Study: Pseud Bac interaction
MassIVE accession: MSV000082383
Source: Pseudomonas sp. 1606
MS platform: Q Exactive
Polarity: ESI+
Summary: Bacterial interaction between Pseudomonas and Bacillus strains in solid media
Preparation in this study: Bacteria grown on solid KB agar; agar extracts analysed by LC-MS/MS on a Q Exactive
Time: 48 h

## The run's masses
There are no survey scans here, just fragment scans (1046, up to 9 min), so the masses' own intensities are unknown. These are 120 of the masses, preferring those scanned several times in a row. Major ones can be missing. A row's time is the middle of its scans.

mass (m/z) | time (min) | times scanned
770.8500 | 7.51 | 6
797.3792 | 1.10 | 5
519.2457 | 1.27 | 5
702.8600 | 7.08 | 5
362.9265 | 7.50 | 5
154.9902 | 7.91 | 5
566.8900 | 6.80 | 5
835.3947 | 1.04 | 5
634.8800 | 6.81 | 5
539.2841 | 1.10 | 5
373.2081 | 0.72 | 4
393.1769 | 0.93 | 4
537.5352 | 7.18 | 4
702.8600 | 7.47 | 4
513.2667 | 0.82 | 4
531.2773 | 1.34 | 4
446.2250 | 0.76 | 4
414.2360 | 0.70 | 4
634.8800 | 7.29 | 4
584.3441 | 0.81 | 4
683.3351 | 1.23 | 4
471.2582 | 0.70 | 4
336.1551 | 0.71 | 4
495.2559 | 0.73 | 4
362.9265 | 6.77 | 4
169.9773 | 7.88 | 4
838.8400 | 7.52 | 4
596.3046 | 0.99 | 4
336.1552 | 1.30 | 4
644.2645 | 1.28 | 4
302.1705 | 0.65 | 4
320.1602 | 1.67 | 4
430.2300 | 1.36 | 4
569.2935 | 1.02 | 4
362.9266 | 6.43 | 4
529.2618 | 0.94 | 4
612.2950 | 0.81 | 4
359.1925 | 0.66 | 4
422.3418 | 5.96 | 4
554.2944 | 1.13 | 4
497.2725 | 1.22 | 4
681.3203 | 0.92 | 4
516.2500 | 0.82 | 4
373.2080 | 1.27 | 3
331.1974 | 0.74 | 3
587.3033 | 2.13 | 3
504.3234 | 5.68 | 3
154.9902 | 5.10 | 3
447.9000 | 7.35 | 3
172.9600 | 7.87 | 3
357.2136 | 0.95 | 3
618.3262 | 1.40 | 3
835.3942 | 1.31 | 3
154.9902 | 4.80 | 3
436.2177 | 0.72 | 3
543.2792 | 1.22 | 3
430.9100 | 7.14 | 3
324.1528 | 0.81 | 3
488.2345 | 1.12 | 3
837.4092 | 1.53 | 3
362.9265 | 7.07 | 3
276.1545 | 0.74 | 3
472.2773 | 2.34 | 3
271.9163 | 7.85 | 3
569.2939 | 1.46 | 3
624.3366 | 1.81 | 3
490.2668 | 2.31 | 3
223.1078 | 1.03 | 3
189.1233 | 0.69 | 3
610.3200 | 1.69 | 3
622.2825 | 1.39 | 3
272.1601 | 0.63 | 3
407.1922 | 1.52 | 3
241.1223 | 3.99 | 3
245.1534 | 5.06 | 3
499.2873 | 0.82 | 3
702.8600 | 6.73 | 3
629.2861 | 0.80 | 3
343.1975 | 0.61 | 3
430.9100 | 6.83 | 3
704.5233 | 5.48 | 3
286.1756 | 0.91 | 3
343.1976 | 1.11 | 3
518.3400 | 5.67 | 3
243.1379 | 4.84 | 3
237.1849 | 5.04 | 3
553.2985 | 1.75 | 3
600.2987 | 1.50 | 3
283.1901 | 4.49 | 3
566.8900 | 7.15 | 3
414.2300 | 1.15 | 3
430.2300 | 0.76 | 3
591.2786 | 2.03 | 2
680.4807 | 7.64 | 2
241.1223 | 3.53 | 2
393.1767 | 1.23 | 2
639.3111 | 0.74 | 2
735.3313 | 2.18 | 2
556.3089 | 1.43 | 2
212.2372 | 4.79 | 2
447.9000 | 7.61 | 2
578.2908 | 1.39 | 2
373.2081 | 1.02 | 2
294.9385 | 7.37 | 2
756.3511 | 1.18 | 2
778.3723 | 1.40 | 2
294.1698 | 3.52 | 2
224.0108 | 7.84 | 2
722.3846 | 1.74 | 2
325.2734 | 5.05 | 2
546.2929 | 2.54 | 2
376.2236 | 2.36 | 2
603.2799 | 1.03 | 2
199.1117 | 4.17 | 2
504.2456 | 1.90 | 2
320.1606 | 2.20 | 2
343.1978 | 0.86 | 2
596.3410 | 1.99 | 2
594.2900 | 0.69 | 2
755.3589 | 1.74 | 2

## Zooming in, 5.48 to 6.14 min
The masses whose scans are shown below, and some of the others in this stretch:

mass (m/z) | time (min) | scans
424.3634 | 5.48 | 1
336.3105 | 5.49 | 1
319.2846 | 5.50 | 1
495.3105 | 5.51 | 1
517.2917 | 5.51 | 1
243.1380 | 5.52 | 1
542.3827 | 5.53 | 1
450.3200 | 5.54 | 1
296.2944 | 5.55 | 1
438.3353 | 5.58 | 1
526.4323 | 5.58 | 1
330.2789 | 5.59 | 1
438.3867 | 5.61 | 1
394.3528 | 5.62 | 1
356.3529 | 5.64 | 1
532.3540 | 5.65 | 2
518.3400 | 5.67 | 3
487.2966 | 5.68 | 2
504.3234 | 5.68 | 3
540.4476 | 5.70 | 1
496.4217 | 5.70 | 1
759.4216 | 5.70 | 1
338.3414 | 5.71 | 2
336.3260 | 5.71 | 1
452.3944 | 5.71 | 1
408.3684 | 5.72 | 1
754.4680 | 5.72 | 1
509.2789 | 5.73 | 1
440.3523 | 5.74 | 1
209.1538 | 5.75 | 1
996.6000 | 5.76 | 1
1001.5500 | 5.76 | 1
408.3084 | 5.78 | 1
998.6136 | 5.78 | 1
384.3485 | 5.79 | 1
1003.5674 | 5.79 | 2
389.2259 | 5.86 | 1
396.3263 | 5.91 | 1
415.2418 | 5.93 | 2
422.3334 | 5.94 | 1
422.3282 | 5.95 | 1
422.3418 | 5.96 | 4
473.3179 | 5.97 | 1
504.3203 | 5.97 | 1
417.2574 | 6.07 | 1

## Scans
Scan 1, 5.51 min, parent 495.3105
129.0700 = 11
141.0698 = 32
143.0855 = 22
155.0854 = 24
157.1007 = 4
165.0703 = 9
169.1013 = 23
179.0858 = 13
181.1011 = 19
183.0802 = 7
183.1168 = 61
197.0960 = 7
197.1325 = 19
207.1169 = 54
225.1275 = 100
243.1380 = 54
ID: Ion formula probably C31H43O5+. (p = 0.51).
Assigned peaks:
m/z 129.0700 C10H9+
m/z 141.0698 C11H9+
m/z 143.0855 C11H11+
m/z 155.0854 C12H11+
m/z 157.1007 C12H13+
m/z 165.0703 C13H9+
m/z 169.1013 C13H13+
m/z 179.0858 C14H11+
m/z 181.1011 C14H13+
m/z 183.0802 C13H11O+
m/z 183.1168 C14H15+
m/z 197.0960 C14H13O+
m/z 197.1325 C15H17+
m/z 207.1169 C16H15+
m/z 225.1275 C16H17O+
m/z 243.1380 C16H19O2+

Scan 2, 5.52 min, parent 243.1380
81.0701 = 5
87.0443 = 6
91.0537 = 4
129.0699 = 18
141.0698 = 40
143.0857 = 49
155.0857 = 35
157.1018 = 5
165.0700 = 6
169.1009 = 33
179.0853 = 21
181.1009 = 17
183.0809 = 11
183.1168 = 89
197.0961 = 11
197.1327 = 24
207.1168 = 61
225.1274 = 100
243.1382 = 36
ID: Composition C16H19O2+; not identified further. (p = 1.00).
Assigned peaks:
m/z 81.0701 C6H9+ (loss of C10H10O2)
m/z 87.0443 C4H7O2+ (loss of C12H12)
m/z 91.0537 C7H7+ (loss of C9H12O2)
m/z 129.0699 C10H9+ (loss of C6H10O2)
m/z 141.0698 C11H9+ (loss of C5H10O2)
m/z 143.0857 C11H11+ (loss of C5H8O2)
m/z 155.0857 C12H11+ (loss of C4H8O2)
m/z 157.1018 C12H13+ (loss of C4H6O2)
m/z 165.0700 C13H9+
m/z 169.1009 C13H13+ (loss of C3H6O2)
m/z 179.0853 C14H11+
m/z 181.1009 C14H13+ (loss of C2H6O2)
m/z 183.0809 C13H11O+ (loss of C3H8O)
m/z 183.1168 C14H15+ (loss of C2H4O2)
m/z 197.0961 C14H13O+ (loss of C2H6O)
m/z 197.1327 C15H17+ (loss of CH2O2)
m/z 207.1168 C16H15+ (loss of 2 H2O)
m/z 225.1274 C16H17O+ (loss of H2O)
m/z 243.1382 C16H19O2+ precursor

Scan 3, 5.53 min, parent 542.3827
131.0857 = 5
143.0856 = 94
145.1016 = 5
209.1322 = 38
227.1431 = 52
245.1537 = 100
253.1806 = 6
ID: Low-mass fragments fit 143.0856 C11H11+. Ranked ion formulas (unconfirmed): C33H52NO5+, score 0.46; C26H57NO8P+, score 0.29. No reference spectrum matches.

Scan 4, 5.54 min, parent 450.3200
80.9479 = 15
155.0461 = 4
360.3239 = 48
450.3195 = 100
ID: Ion formula probably C24H45NNaO5+. (p = 0.60)

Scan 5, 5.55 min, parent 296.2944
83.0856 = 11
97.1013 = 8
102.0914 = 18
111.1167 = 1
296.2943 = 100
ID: Ion C19H38NO+, likely [M+H]+ of C19H37NO; structure open. (p = 0.71).
Assigned peaks:
m/z 83.0856 C6H11+
m/z 97.1013 C7H13+ (loss of C12H25NO)
m/z 102.0914 C5H12NO+ (loss of C14H26)
m/z 111.1167 C8H15+ (loss of C11H23NO)
m/z 296.2943 C19H38NO+ precursor

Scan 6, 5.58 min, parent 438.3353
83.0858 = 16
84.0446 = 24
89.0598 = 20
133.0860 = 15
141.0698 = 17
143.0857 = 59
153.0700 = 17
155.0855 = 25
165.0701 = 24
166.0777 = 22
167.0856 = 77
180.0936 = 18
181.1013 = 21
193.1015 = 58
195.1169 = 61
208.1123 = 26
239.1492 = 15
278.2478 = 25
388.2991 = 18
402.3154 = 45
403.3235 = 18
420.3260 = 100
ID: Neutral losses: H2O to 420.3260, 2 H2O to 402.3154. Low-mass fragments fit 155.0855 C12H11+, 143.0857 C11H11+, 141.0698 C11H9+, 89.0598 C4H9O2+, 84.0446 C4H6NO+, 83.0858 C6H11+. Often a marker: 89.0598 (polyethylene glycol unit), 84.0446 (glutamate or glutamine fragment); isomers are possible. No formula scored well. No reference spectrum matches.

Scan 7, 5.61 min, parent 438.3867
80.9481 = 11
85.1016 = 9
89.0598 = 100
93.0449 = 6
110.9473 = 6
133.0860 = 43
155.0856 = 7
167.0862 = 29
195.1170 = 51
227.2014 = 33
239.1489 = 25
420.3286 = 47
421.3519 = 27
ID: Low-mass fragments fit 155.0856 C12H11+, 93.0449 C5H5N2+, 89.0598 C4H9O2+, 85.1016 C6H13+. Often a marker: 89.0598 (polyethylene glycol unit); isomers are possible. No formula scored well. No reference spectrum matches.

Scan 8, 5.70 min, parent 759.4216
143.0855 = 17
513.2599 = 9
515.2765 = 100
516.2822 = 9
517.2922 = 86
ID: Low-mass fragments fit 143.0855 C11H11+. Ranked ion formulas (unconfirmed): C47H60NaO7+, score 0.10. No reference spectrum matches.

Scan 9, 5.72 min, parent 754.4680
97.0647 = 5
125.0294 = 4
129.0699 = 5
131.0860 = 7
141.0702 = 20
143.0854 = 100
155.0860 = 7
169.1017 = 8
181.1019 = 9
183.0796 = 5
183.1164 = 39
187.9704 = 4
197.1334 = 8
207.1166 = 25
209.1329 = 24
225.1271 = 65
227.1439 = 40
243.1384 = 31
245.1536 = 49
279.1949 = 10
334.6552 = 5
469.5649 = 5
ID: Low-mass fragments fit 169.1017 C13H13+, 155.0860 C12H11+, 143.0854 C11H11+, 141.0702 C11H9+, 131.0860 C10H11+, 129.0699 C10H9+. Ranked ion formulas (unconfirmed): C40H69NO10P+, score 0.25. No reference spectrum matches.

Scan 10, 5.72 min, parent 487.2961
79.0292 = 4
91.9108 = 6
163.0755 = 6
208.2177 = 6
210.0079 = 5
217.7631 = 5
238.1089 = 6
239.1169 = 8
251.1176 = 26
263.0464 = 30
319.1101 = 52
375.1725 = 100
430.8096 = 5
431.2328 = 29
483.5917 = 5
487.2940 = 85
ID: [M+H]+ of C29H43O4P; best candidate, uncertain: CC(C)(C)c1cc2c(c(C(C)(C)C)c1)OP(=O)(O)Oc1c(cc(C(C)(C)C)cc1C(C)(C)C)C2. (p = 0.52). Class: Organic phosphoric acids and derivatives.
Possible structures for C29H43O4P [M+H]+ (probability):
CC(C)(C)c1cc2c(c(C(C)(C)C)c1)OP(=O)(O)Oc1c(cc(C(C)(C)C)cc1C(C)(C)C)C2, p=0.52
CC(C)(C)c1ccc2c(C(C)(C)C)c1Cc1c(C(C)(C)C)ccc(c1C(C)(C)C)OP(=O)(O)O2, p=0.04
COP1(=O)Oc2c(cc(C(C)(C)C)cc2C(C)(C)C)-c2cc(C(C)(C)C)cc(C(C)(C)C)c2O1, p=0.04
CC(C)(C)c1cc2c(c(C(C)(C)C)c1)Cc1c(cc(C(C)(C)C)cc1C(C)(C)C)OP(=O)(O)O2, p=0.04
none of these, p=0.36
Assigned peaks:
m/z 263.0464 C13H12O4P+
m/z 319.1101 C17H20O4P+ (loss of C12H24)
m/z 375.1725 C21H28O4P+ (loss of C8H16)
m/z 431.2328 C25H36O4P+ (loss of C4H8)
m/z 487.2940 C29H44O4P+ precursor

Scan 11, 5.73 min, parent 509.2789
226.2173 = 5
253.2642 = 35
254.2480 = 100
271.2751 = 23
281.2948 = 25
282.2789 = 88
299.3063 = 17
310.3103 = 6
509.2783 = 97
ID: Comes out with scan 10, and the two masses fit one molecule, C29H43O4P, as [M+H]+ there and [M+Na]+ here. So this ion is probably C29H43NaO4P+.

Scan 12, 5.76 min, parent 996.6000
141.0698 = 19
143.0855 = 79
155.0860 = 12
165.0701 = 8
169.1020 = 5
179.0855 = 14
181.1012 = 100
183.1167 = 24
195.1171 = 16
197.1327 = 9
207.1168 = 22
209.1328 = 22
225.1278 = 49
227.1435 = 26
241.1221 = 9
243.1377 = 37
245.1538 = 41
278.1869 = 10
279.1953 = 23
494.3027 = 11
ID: Low-mass fragments fit 169.1020 C13H13+, 155.0860 C12H11+, 143.0855 C11H11+, 141.0698 C11H9+. No formula scored well. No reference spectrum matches.

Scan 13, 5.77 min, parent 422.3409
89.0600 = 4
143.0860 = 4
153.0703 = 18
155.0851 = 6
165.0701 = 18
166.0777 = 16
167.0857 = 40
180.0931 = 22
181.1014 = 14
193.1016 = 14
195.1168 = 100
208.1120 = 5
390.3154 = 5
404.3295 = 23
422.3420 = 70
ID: Composition C29H44NO+; not identified further. (p = 0.98).
Assigned peaks:
m/z 143.0860 C11H11+
m/z 153.0703 C12H9+
m/z 155.0851 C12H11+
m/z 165.0701 C13H9+
m/z 166.0777 C13H10+•
m/z 167.0857 C13H11+
m/z 180.0931 C14H12+•
m/z 181.1014 C14H13+
m/z 193.1016 C15H13+
m/z 195.1168 C15H15+
m/z 208.1120 C15H14N+
m/z 390.3154 C28H40N+ (loss of CH4O)
m/z 404.3295 C29H42N+ (loss of H2O)
m/z 422.3420 C29H44NO+ precursor

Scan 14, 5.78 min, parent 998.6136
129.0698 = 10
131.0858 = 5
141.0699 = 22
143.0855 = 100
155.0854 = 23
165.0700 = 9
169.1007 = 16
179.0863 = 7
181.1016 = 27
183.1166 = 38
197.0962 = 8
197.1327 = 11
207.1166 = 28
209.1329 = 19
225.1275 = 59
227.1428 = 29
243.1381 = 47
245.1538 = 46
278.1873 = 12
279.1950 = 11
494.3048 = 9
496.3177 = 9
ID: Low-mass fragments fit 169.1007 C13H13+, 155.0854 C12H11+, 143.0855 C11H11+, 141.0699 C11H9+, 129.0698 C10H9+. No formula scored well. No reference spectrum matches.

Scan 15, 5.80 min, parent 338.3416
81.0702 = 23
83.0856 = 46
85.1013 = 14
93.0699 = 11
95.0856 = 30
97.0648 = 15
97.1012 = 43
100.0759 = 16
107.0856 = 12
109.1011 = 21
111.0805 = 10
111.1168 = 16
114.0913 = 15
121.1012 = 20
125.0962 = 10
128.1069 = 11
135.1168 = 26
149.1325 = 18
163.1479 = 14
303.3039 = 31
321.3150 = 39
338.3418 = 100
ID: Composition C22H44NO+; not identified further. (p = 1.00). Class: Fatty Acyls.
Assigned peaks:
m/z 81.0702 C6H9+
m/z 83.0856 C6H11+
m/z 85.1013 C6H13+
m/z 93.0699 C7H9+
m/z 95.0856 C7H11+
m/z 97.0648 C6H9O+
m/z 97.1012 C7H13+
m/z 100.0759 C5H10NO+
m/z 107.0856 C8H11+
m/z 109.1011 C8H13+
m/z 111.0805 C7H11O+
m/z 111.1168 C8H15+
m/z 114.0913 C6H12NO+
m/z 121.1012 C9H13+
m/z 125.0962 C8H13O+
m/z 128.1069 C7H14NO+
m/z 135.1168 C10H15+
m/z 149.1325 C11H17+
m/z 163.1479 C12H19+
m/z 303.3039 C22H39+ (loss of H2O + NH3)
m/z 321.3150 C22H41O+ (loss of NH3)
m/z 338.3418 C22H44NO+ precursor

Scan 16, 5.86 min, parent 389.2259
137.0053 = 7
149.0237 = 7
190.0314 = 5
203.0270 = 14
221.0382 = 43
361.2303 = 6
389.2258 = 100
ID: Ion formula probably C22H33N2O2S+. (p = 0.53).
Assigned peaks:
m/z 137.0053 C7H5OS+
m/z 190.0314 C10H8NOS+ (loss of C12H25NO)
m/z 203.0270 C10H7N2OS+ (loss of C12H26O)
m/z 221.0382 C10H9N2O2S+ (loss of C12H24)
m/z 361.2303 C21H33N2OS+ (loss of CO)
m/z 389.2258 C22H33N2O2S+ precursor

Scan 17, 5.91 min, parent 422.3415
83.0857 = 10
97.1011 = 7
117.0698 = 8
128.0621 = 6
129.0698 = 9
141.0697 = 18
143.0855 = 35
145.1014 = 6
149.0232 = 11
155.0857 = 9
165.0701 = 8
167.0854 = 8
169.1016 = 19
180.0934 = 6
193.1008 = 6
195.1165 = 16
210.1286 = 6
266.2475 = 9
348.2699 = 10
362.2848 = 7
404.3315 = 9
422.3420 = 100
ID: Ion formula probably C29H44NO+. (p = 0.65).
Assigned peaks:
m/z 83.0857 C6H11+
m/z 97.1011 C7H13+
m/z 117.0698 C9H9+
m/z 128.0621 C10H8+•
m/z 129.0698 C10H9+
m/z 141.0697 C11H9+
m/z 143.0855 C11H11+
m/z 145.1014 C11H13+
m/z 155.0857 C12H11+
m/z 165.0701 C13H9+
m/z 167.0854 C13H11+
m/z 169.1016 C13H13+
m/z 180.0934 C14H12+•
m/z 193.1008 C15H13+
m/z 195.1165 C15H15+
m/z 210.1286 C15H16N+
m/z 266.2475 C17H32NO+ (loss of C12H12)
m/z 348.2699 C25H34N+ (loss of C4H10O)
m/z 362.2848 C26H36N+ (loss of C3H8O)
m/z 404.3315 C29H42N+ (loss of H2O)
m/z 422.3420 C29H44NO+ precursor

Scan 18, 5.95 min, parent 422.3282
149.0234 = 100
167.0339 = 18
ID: Ion formula probably C25H44NO4+. (p = 0.87). Class: Benzene and substituted derivatives.
Assigned peaks:
m/z 149.0234 C8H5O3+
m/z 167.0339 C8H7O4+

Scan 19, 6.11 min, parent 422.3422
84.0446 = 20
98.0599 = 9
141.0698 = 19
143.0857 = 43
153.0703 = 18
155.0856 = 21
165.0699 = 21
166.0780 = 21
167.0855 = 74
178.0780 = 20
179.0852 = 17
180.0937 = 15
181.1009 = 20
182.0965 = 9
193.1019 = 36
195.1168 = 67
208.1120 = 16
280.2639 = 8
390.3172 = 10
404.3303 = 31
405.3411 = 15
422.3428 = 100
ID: Composition C29H44NO+; not identified further. (p = 0.98).
Assigned peaks:
m/z 84.0446 C4H6NO+
m/z 98.0599 C5H8NO+
m/z 141.0698 C11H9+
m/z 143.0857 C11H11+
m/z 153.0703 C12H9+
m/z 155.0856 C12H11+
m/z 165.0699 C13H9+
m/z 166.0780 C13H10+•
m/z 167.0855 C13H11+
m/z 178.0780 C14H10+•
m/z 179.0852 C14H11+
m/z 180.0937 C14H12+•
m/z 181.1009 C14H13+
m/z 182.0965 C13H12N+
m/z 193.1019 C15H13+
m/z 195.1168 C15H15+
m/z 208.1120 C15H14N+
m/z 280.2639 C18H34NO+ (loss of C11H10)
m/z 390.3172 C28H40N+ (loss of CH4O)
m/z 404.3303 C29H42N+ (loss of H2O)
m/z 405.3411 C29H43N+•
m/z 422.3428 C29H44NO+ precursor

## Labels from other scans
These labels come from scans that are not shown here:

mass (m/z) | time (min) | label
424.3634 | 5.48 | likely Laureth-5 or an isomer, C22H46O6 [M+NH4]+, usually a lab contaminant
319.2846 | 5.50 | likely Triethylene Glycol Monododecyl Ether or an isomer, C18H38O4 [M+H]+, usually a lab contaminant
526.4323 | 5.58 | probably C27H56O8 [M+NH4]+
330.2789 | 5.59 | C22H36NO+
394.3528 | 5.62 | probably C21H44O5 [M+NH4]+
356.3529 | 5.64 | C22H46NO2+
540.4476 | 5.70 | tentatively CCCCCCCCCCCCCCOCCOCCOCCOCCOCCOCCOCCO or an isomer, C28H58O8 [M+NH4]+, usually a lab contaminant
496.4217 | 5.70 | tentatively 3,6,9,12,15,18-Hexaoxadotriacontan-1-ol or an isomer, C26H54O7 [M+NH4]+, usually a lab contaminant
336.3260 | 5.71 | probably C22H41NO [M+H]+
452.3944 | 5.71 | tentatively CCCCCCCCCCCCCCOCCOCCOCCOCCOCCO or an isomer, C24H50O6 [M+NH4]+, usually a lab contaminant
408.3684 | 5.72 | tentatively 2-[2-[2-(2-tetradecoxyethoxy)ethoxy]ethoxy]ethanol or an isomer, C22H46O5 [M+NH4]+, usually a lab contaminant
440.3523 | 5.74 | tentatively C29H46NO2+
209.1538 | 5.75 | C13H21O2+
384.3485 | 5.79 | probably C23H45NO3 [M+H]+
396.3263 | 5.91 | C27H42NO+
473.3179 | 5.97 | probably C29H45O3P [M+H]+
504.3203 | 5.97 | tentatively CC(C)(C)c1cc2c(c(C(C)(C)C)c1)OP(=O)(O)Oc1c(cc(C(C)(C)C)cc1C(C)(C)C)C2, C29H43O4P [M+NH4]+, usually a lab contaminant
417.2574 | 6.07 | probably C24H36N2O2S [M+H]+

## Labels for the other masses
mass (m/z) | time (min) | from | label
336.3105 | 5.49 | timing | probably [M+NH4]+ of the molecule that gives 319.2846 (likely Triethylene Glycol Monododecyl Ether or an isomer), usually a lab contaminant
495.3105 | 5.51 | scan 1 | tentatively C31H43O5+
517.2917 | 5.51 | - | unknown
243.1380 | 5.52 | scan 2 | C16H19O2+
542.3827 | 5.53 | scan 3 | unknown
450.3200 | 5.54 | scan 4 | tentatively C24H45NNaO5+
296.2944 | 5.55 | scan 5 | probably C19H37NO [M+H]+
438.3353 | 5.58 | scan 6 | unknown
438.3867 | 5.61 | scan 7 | unknown
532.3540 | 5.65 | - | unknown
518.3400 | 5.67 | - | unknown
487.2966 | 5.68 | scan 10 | tentatively CC(C)(C)c1cc2c(c(C(C)(C)C)c1)OP(=O)(O)Oc1c(cc(C(C)(C)C)cc1C(C)(C)C)C2, C29H43O4P [M+H]+, usually a lab contaminant
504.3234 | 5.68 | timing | probably [M+NH4]+ of the molecule that gives 487.2966 (C29H43O4P), usually a lab contaminant
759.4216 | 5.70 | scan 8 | unknown
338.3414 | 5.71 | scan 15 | C22H44NO+
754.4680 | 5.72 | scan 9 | unknown
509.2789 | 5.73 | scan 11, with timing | probably [M+Na]+ of the molecule that gives 487.2966 (C29H43O4P), usually a lab contaminant
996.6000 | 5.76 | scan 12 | unknown
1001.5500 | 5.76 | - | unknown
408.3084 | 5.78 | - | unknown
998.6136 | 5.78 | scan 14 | unknown
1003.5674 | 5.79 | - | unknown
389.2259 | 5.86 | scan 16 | tentatively C22H33N2O2S+
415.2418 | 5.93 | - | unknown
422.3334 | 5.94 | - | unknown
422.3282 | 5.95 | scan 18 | tentatively C25H44NO4+
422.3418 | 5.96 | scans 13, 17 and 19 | C29H44NO+

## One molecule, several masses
- At 5.50 min, 2 masses probably come from one molecule, likely Triethylene Glycol Monododecyl Ether or an isomer (C18H38O4), usually a lab contaminant: 319.2846 [M+H]+ and 336.3105 [M+NH4]+.
- At 5.68 min, 3 masses probably come from one molecule, tentatively CC(C)(C)c1cc2c(c(C(C)(C)C)c1)OP(=O)(O)Oc1c(cc(C(C)(C)C)cc1C(C)(C)C)C2 (C29H43O4P), usually a lab contaminant: 487.2966 [M+H]+, 509.2789 [M+Na]+ and 504.3234 [M+NH4]+.